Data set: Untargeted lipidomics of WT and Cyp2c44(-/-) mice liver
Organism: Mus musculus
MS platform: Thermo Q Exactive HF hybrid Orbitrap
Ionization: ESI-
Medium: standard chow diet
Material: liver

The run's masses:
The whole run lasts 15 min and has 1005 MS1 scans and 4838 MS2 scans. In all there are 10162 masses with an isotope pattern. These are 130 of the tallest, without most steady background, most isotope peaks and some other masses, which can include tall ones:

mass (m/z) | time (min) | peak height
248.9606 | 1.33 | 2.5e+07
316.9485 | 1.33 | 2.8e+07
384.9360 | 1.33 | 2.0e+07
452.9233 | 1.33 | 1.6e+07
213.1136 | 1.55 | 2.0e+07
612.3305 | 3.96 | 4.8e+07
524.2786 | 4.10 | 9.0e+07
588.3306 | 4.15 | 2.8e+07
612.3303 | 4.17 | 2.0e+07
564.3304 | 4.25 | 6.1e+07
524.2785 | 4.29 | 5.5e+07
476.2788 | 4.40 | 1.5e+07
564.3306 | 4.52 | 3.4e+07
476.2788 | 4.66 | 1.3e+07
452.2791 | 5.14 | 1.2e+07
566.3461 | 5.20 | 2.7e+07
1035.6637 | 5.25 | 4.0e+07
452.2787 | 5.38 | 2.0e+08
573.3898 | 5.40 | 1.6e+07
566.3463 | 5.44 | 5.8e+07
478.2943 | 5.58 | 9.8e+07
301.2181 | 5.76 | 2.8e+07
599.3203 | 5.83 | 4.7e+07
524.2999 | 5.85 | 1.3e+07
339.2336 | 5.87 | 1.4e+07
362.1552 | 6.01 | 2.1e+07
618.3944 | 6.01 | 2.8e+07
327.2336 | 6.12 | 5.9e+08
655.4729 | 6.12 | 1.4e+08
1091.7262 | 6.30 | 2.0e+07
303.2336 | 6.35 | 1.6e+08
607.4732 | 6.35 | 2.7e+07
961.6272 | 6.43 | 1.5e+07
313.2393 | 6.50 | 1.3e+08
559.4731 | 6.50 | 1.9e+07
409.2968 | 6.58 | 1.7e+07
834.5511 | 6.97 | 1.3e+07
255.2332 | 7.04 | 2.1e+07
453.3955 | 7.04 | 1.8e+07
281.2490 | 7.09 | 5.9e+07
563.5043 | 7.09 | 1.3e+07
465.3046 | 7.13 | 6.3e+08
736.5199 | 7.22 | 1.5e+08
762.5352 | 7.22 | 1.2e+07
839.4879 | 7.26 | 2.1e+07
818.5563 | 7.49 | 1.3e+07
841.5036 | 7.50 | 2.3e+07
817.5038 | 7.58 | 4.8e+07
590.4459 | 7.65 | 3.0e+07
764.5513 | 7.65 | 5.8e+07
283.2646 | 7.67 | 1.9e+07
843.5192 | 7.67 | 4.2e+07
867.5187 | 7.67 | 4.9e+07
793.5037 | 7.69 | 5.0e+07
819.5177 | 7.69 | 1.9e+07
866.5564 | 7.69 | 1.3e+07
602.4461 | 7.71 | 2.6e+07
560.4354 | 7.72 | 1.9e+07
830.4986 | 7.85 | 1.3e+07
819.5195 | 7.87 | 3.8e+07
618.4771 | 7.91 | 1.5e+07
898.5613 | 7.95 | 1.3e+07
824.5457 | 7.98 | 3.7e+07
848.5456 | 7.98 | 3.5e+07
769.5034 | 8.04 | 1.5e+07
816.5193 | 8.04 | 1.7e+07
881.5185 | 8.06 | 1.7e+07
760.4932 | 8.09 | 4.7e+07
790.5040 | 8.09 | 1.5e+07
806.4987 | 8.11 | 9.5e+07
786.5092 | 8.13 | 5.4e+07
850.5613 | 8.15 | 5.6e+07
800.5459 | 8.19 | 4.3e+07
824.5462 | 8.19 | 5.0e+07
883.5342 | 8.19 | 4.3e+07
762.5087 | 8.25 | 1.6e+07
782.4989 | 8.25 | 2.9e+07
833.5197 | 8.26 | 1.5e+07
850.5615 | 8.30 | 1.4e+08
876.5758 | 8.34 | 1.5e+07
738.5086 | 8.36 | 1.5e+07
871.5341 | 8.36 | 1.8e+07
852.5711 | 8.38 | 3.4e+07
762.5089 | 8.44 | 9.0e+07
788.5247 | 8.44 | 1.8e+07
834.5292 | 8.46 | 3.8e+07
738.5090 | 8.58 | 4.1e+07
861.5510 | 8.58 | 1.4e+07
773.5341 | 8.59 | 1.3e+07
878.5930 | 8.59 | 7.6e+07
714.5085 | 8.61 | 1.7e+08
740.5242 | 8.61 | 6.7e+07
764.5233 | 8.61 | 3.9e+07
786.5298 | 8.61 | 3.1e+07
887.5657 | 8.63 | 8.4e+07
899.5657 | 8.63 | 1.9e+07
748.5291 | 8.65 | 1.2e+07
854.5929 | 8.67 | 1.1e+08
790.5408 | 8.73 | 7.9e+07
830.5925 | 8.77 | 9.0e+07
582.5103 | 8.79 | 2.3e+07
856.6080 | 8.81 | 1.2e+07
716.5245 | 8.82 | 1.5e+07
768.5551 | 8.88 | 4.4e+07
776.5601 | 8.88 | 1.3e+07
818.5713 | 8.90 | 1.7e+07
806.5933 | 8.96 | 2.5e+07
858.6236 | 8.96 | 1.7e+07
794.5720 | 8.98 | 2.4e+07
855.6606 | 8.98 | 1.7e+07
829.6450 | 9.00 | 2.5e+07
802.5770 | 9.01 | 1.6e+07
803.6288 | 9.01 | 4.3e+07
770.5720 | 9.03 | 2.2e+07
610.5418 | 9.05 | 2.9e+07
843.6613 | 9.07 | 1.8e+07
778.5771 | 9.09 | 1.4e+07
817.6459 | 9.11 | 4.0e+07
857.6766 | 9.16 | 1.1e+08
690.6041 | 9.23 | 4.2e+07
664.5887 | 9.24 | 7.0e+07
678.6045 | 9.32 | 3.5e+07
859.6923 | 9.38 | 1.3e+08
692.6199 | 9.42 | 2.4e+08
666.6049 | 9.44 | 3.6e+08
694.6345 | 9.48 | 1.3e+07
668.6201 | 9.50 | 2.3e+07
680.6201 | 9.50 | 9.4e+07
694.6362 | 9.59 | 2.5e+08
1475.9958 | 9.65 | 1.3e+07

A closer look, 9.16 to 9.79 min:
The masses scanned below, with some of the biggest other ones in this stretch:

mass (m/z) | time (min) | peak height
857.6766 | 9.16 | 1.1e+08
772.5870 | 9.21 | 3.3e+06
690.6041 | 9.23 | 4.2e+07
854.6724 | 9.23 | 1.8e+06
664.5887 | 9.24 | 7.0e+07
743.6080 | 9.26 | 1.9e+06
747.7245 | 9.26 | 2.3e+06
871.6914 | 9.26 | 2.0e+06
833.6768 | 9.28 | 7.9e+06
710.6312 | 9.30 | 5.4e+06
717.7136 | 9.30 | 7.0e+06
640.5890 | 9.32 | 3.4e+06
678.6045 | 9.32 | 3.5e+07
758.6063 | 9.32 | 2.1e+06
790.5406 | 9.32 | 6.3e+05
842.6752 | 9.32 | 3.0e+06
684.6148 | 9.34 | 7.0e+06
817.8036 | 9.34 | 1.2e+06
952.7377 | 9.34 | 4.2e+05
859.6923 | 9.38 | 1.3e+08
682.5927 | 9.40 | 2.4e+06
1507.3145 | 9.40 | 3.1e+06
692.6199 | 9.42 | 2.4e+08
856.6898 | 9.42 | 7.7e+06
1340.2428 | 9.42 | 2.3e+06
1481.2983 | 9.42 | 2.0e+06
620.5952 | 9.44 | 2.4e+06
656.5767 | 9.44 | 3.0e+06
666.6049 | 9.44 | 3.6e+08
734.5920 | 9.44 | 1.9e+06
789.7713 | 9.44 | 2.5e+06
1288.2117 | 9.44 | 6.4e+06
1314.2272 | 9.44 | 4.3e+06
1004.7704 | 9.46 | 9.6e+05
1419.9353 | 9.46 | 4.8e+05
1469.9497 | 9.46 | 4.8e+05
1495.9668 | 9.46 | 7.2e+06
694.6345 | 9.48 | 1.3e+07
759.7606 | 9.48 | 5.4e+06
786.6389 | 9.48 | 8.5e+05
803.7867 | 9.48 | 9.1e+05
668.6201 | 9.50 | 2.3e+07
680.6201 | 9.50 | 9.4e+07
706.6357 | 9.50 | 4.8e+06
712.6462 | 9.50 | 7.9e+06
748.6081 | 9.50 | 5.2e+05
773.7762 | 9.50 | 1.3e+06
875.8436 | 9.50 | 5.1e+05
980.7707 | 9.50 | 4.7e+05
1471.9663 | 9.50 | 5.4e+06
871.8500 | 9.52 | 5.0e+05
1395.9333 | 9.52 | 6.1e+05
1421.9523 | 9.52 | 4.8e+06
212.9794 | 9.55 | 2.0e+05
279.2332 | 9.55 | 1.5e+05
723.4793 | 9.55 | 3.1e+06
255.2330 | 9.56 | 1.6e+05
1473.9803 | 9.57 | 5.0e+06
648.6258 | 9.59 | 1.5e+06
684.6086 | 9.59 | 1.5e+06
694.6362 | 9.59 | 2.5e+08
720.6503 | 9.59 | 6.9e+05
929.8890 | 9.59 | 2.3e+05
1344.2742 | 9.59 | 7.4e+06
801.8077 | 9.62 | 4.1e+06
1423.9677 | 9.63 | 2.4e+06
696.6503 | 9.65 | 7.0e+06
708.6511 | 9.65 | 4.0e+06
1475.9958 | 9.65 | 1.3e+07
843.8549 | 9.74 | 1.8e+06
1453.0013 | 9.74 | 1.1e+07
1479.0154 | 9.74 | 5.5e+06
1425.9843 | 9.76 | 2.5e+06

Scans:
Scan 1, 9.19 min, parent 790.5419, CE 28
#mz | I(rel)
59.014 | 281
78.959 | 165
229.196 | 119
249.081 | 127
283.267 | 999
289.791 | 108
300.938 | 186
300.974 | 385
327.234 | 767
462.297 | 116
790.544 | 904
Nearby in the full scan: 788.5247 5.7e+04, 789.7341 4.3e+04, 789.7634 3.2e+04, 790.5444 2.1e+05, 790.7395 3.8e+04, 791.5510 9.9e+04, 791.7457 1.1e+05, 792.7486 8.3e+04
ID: Ion formula C45H77NO8P-; adduct and structure open.

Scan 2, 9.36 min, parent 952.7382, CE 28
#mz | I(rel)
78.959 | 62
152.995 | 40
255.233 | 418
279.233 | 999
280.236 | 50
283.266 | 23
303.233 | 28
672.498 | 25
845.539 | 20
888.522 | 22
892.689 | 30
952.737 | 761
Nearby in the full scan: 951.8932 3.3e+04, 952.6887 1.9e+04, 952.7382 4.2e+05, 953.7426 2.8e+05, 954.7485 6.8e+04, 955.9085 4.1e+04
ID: Ion C55H103NO9P-, likely [M-H]- of C55H104NO9P; structure open.

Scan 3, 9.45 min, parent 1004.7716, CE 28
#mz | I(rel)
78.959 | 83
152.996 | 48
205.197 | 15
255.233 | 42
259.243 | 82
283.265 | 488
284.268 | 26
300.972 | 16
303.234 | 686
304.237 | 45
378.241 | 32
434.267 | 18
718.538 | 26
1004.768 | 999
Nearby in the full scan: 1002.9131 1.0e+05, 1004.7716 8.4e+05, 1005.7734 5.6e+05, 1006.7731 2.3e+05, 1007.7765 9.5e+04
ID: Ion C59H107NO9P-, likely [M-H]- of C59H108NO9P; structure open. Likely class: Glycerophospholipids.

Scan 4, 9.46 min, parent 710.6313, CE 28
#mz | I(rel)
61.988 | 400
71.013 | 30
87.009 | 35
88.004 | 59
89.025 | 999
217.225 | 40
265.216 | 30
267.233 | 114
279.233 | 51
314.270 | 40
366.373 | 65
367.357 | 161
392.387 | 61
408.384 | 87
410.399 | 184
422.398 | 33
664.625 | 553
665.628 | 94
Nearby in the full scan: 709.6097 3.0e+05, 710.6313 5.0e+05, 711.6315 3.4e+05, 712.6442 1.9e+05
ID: Ion formula C43H84NO6-; adduct and structure open.

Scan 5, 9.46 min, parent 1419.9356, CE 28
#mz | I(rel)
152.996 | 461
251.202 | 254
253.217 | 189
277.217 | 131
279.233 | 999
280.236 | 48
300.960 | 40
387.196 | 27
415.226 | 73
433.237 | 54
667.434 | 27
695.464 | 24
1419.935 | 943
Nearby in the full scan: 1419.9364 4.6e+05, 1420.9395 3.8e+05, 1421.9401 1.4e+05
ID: Ion C79H137O17P2-, likely [M-H]- of C79H138O17P2; structure open.

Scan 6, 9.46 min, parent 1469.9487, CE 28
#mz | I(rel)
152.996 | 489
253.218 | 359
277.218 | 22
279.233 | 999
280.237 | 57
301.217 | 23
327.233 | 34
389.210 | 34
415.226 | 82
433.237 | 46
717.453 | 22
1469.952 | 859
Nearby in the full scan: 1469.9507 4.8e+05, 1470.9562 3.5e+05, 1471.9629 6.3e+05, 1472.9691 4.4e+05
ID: Tentatively the lipid CL 74:11 (C83H140O17P2, [M-H]-).

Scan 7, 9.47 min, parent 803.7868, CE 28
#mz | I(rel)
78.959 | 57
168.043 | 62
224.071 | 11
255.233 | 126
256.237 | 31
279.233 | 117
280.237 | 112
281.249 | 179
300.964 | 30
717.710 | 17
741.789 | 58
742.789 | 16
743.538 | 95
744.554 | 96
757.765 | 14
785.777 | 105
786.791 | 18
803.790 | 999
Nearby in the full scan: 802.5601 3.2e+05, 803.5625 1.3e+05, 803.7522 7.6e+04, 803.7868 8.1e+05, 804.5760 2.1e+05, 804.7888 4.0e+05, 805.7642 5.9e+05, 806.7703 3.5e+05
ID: Ion C53H103O4-, likely [M-H]- of C53H104O4; structure open.
Possible structures for C53H104O4 [M-H]- (probability):
  tripentacontanedioic acid, O=C(O)CCCCCCCCCCCCCCCCCCCCCCCCCCCCCCCCCCCCCCCCCCCCCCCCCCCC(=O)O (0.26)
  2,2-bis(20-methylhenicosyl)nonanedioic acid, CC(C)CCCCCCCCCCCCCCCCCCCC(CCCCCCCCCCCCCCCCCCCC(C)C)(CCCCCCC(=O)O)C(=O)O (0.14)
  none of these (0.60)

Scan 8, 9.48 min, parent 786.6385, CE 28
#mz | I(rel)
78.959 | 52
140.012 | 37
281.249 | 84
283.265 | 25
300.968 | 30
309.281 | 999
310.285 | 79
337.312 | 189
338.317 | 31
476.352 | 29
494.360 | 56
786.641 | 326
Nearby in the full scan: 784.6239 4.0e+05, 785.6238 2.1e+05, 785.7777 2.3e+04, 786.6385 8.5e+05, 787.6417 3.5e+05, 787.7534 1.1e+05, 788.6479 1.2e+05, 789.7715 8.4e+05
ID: Tentatively the lipid PE O-40:1 (C45H90NO7P, [M-H]-).

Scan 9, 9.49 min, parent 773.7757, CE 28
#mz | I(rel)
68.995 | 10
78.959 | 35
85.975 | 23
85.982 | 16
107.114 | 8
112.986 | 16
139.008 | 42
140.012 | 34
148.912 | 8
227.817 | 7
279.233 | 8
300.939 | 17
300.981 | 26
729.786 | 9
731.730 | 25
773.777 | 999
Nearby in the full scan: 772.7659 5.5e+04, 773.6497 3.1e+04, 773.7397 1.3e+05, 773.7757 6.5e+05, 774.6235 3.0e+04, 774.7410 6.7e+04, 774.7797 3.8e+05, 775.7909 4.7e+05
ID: Precursor loses C3H6 to 731.730, CO2 to 729.786.

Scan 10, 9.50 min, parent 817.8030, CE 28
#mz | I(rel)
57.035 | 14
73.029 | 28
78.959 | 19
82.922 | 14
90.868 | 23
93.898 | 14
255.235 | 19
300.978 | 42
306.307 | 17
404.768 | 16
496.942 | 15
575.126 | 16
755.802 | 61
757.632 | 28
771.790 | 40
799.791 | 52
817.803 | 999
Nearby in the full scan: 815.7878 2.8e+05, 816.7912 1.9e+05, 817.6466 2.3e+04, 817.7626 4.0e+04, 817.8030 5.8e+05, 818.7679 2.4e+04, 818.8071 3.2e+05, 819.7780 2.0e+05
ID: Best ion formula, uncertain: C54H105O4-.

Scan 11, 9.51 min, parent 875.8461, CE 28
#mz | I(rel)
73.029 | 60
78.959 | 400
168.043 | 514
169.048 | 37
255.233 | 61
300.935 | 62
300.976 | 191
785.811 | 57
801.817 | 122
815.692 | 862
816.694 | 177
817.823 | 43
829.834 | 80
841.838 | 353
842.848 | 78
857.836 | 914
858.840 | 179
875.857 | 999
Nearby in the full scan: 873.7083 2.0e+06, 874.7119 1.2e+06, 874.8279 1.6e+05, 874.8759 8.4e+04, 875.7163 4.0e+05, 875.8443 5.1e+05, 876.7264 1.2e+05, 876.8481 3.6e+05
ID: Precursor loses H2O to 857.836. Low-mass fragments fit 73.029 C3H5O2-.

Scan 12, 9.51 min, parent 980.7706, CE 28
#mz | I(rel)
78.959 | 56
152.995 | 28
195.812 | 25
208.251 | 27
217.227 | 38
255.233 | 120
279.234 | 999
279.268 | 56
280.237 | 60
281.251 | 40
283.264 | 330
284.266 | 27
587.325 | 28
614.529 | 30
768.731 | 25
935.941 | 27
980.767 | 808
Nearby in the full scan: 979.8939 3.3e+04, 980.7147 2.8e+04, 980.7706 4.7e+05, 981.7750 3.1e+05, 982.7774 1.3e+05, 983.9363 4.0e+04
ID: Ion C57H107NO9P-, likely [M-H]- of C57H108NO9P; structure open.
Possible structures for C57H108NO9P [M-H]- (probability):
  CCCCCC=CCC=CCCCCCCCC(=O)OCC(COP(=O)(O)OCCNC(=O)CCCCCCCCCCCCCCC)OC(=O)CCCCCCCCCCCCCCCCC (0.15)
  none of these (0.85)

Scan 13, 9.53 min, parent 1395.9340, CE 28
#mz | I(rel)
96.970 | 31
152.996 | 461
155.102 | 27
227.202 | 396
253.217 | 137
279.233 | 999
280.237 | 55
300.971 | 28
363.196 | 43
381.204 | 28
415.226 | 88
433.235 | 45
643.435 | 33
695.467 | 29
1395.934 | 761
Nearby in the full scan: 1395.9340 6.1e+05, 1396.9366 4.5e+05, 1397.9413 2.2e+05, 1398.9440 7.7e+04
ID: Best ion formula, uncertain: C77H137O17P2-.

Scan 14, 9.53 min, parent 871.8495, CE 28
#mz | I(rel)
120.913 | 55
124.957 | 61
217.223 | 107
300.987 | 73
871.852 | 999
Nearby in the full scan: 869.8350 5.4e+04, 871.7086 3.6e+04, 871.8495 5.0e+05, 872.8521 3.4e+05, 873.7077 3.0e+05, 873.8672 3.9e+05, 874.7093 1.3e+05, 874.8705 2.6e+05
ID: Best ion formula, uncertain: C58H111O4-. Another ion of the same compound would help confirm this.

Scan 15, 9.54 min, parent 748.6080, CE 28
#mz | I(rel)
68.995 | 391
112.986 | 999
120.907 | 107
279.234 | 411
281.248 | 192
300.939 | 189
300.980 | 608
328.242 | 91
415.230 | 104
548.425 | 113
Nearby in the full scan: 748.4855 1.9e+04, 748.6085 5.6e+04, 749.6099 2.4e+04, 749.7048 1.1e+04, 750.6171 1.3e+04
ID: Best ion formula, uncertain: C43H83NNaO7-. Another ion of the same compound would help confirm this.

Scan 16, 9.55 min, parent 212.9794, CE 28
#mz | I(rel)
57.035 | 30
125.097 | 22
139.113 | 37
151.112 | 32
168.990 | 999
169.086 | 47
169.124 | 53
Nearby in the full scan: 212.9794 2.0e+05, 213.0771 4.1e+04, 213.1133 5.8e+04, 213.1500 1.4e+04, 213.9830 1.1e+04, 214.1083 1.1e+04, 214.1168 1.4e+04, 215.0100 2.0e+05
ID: [M-H]- of C4HF7O2; best candidate, uncertain: PFBA, O=C(O)C(F)(F)C(F)(F)C(F)(F)F.
Possible structures for C4HF7O2 [M-H]- (probability):
  PFBA, O=C(O)C(F)(F)C(F)(F)C(F)(F)F (0.58)
  none of these (0.42)

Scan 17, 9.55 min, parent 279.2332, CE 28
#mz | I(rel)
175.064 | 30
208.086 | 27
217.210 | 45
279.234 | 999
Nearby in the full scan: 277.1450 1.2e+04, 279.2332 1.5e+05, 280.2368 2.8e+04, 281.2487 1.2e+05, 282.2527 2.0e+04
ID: Best ion formula, uncertain: C18H31O2-. Possibly formed in the source.

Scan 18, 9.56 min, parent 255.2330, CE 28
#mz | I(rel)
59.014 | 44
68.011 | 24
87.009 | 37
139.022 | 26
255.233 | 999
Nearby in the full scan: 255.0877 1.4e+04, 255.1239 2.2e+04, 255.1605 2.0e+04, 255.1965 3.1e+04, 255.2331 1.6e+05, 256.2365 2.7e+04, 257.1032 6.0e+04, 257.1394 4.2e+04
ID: Ion C16H31O2-, likely [M-H]- of C16H32O2; structure open.

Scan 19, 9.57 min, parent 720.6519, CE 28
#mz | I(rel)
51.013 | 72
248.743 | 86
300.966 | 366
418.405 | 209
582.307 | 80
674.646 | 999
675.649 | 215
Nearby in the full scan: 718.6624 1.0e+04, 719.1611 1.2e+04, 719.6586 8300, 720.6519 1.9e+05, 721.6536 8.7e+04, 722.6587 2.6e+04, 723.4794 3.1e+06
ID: Best ion formula, uncertain: C45H86NO5-. A better scan would help confirm this.

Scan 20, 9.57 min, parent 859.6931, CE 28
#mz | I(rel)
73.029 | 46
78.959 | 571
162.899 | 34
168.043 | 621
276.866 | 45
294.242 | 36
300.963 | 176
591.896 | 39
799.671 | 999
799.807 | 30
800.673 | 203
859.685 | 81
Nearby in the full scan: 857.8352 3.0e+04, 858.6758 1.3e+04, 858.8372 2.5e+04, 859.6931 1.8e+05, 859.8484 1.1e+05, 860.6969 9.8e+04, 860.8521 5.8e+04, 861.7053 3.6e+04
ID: sphingomyelin; SM 42:1;O2; C47H95N2O6P; [M+HCOO]-.

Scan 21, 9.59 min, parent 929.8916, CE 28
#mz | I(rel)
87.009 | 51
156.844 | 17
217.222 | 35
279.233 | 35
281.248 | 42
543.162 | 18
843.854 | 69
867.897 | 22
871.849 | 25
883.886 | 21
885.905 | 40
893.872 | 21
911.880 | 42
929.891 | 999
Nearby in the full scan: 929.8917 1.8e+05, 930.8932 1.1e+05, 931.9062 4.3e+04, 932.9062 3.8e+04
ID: Best ion formula, uncertain: C61H117O5-.

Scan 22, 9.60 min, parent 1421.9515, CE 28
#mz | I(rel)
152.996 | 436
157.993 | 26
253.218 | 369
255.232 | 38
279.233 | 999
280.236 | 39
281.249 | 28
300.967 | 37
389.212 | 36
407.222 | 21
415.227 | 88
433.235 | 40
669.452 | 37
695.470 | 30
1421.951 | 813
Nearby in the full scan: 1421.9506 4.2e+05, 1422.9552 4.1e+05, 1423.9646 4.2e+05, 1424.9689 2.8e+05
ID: Ion C79H139O17P2-, likely [M-H]- of C79H140O17P2; structure open.

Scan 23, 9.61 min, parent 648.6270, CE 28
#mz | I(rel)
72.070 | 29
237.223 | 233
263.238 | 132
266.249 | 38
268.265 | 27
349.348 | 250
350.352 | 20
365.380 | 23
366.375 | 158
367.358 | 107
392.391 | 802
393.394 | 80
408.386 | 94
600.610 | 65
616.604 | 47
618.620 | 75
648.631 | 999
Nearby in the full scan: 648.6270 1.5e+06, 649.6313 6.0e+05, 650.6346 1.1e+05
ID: Tentatively the lipid Cer 42:1;O2 (C42H83NO3, [M-H]-).

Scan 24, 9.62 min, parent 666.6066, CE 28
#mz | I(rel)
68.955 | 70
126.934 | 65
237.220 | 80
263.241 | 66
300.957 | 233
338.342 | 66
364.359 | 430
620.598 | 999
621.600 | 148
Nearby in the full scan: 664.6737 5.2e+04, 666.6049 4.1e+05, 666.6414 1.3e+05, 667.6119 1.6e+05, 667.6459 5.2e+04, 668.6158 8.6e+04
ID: Ion formula C41H80NO5-; adduct and structure open. A better scan would help confirm this.

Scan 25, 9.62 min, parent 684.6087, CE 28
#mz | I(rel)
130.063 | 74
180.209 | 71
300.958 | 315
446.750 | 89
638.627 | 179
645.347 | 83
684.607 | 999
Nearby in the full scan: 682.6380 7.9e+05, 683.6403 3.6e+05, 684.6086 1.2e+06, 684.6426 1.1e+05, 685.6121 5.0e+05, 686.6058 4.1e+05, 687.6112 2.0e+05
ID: Reads as inorganic or metal-containing ion.

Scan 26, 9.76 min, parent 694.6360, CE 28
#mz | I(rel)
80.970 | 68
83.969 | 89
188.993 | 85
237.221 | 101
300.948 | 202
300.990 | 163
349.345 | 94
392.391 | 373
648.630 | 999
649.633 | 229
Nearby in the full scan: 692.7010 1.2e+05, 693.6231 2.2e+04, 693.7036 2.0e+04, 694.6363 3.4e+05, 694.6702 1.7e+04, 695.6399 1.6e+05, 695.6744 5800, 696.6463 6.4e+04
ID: Ion formula C43H84NO5-; adduct and structure open. A better scan would help confirm this.

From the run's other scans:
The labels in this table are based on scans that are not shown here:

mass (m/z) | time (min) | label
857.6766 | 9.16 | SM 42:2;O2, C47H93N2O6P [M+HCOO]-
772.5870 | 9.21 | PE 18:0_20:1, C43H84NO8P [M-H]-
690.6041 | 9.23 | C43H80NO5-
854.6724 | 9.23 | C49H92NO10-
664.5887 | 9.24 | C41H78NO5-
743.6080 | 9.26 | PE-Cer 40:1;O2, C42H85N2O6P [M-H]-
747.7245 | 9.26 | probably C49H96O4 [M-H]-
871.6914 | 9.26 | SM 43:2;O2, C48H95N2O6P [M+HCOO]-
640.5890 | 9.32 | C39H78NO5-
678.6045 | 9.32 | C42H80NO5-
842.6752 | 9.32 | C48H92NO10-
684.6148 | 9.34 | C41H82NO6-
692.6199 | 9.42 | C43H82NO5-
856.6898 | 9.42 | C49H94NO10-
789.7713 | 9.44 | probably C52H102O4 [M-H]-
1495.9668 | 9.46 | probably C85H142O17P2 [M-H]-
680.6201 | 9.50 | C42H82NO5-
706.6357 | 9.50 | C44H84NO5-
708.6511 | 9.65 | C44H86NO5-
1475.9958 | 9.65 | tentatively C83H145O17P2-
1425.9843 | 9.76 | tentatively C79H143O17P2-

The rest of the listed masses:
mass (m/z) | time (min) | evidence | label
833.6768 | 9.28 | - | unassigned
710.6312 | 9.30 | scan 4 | C43H84NO6-
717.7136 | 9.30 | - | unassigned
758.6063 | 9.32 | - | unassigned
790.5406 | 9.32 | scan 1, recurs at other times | probably C45H77NO8P- (perhaps background, or a peak's tail)
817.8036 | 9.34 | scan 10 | tentatively C54H105O4-
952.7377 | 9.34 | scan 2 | probably C55H104NO9P [M-H]-
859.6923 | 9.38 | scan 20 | SM 42:1;O2, C47H95N2O6P [M+HCOO]-
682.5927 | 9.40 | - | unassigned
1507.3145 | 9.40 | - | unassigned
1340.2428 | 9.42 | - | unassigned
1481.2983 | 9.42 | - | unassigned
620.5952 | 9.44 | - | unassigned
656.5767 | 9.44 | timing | probably [M+Cl]- of the molecule that gives 666.6049 (C40H79NO3)
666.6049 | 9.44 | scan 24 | probably C41H80NO5-, which with 656.5767 and 734.5920 fits [M+HCOO]- of C40H79NO3
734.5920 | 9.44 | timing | probably [M+HCOO+HCOONa]- of the molecule that gives 666.6049 (C40H79NO3)
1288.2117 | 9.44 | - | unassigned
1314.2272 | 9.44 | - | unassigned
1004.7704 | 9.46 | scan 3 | probably C59H108NO9P [M-H]-
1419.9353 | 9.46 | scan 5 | probably C79H138O17P2 [M-H]-
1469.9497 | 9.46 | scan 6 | tentatively CL 74:11, C83H140O17P2 [M-H]-
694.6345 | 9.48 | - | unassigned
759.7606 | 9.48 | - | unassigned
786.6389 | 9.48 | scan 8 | tentatively PE O-40:1, C45H90NO7P [M-H]-
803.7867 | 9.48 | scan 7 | probably C53H104O4 [M-H]-
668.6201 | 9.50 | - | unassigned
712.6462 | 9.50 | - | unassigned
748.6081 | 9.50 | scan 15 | tentatively C43H83NNaO7-
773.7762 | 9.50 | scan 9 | unassigned
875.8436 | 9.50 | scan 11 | unassigned
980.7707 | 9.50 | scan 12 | probably C57H108NO9P [M-H]-
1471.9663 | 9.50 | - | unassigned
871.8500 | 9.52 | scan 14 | tentatively C58H111O4-
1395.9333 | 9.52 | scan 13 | tentatively C77H137O17P2-
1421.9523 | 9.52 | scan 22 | probably C79H140O17P2 [M-H]-
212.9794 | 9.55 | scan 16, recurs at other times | tentatively PFBA, C4HF7O2 [M-H]-, usually a lab contaminant (perhaps background, or a peak's tail)
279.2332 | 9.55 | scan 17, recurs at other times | tentatively C18H31O2- (perhaps background, or a peak's tail)
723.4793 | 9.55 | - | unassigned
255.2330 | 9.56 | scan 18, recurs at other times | probably C16H32O2 [M-H]- (perhaps background, or a peak's tail)
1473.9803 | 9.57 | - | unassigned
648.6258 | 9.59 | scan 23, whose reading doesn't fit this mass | unassigned
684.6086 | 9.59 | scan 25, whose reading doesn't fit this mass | unassigned
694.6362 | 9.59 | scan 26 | probably C43H84NO5-
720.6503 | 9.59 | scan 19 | tentatively C45H86NO5-
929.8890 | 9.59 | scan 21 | tentatively C61H117O5-
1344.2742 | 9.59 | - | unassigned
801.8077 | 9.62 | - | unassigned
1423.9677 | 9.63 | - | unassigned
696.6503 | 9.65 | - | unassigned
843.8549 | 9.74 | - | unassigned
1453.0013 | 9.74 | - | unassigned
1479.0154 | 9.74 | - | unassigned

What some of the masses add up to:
- At 9.44 min, 3 masses probably come from one molecule, C40H79NO3: 666.6049 [M+HCOO]-, 656.5767 [M+Cl]- and 734.5920 [M+HCOO+HCOONa]-.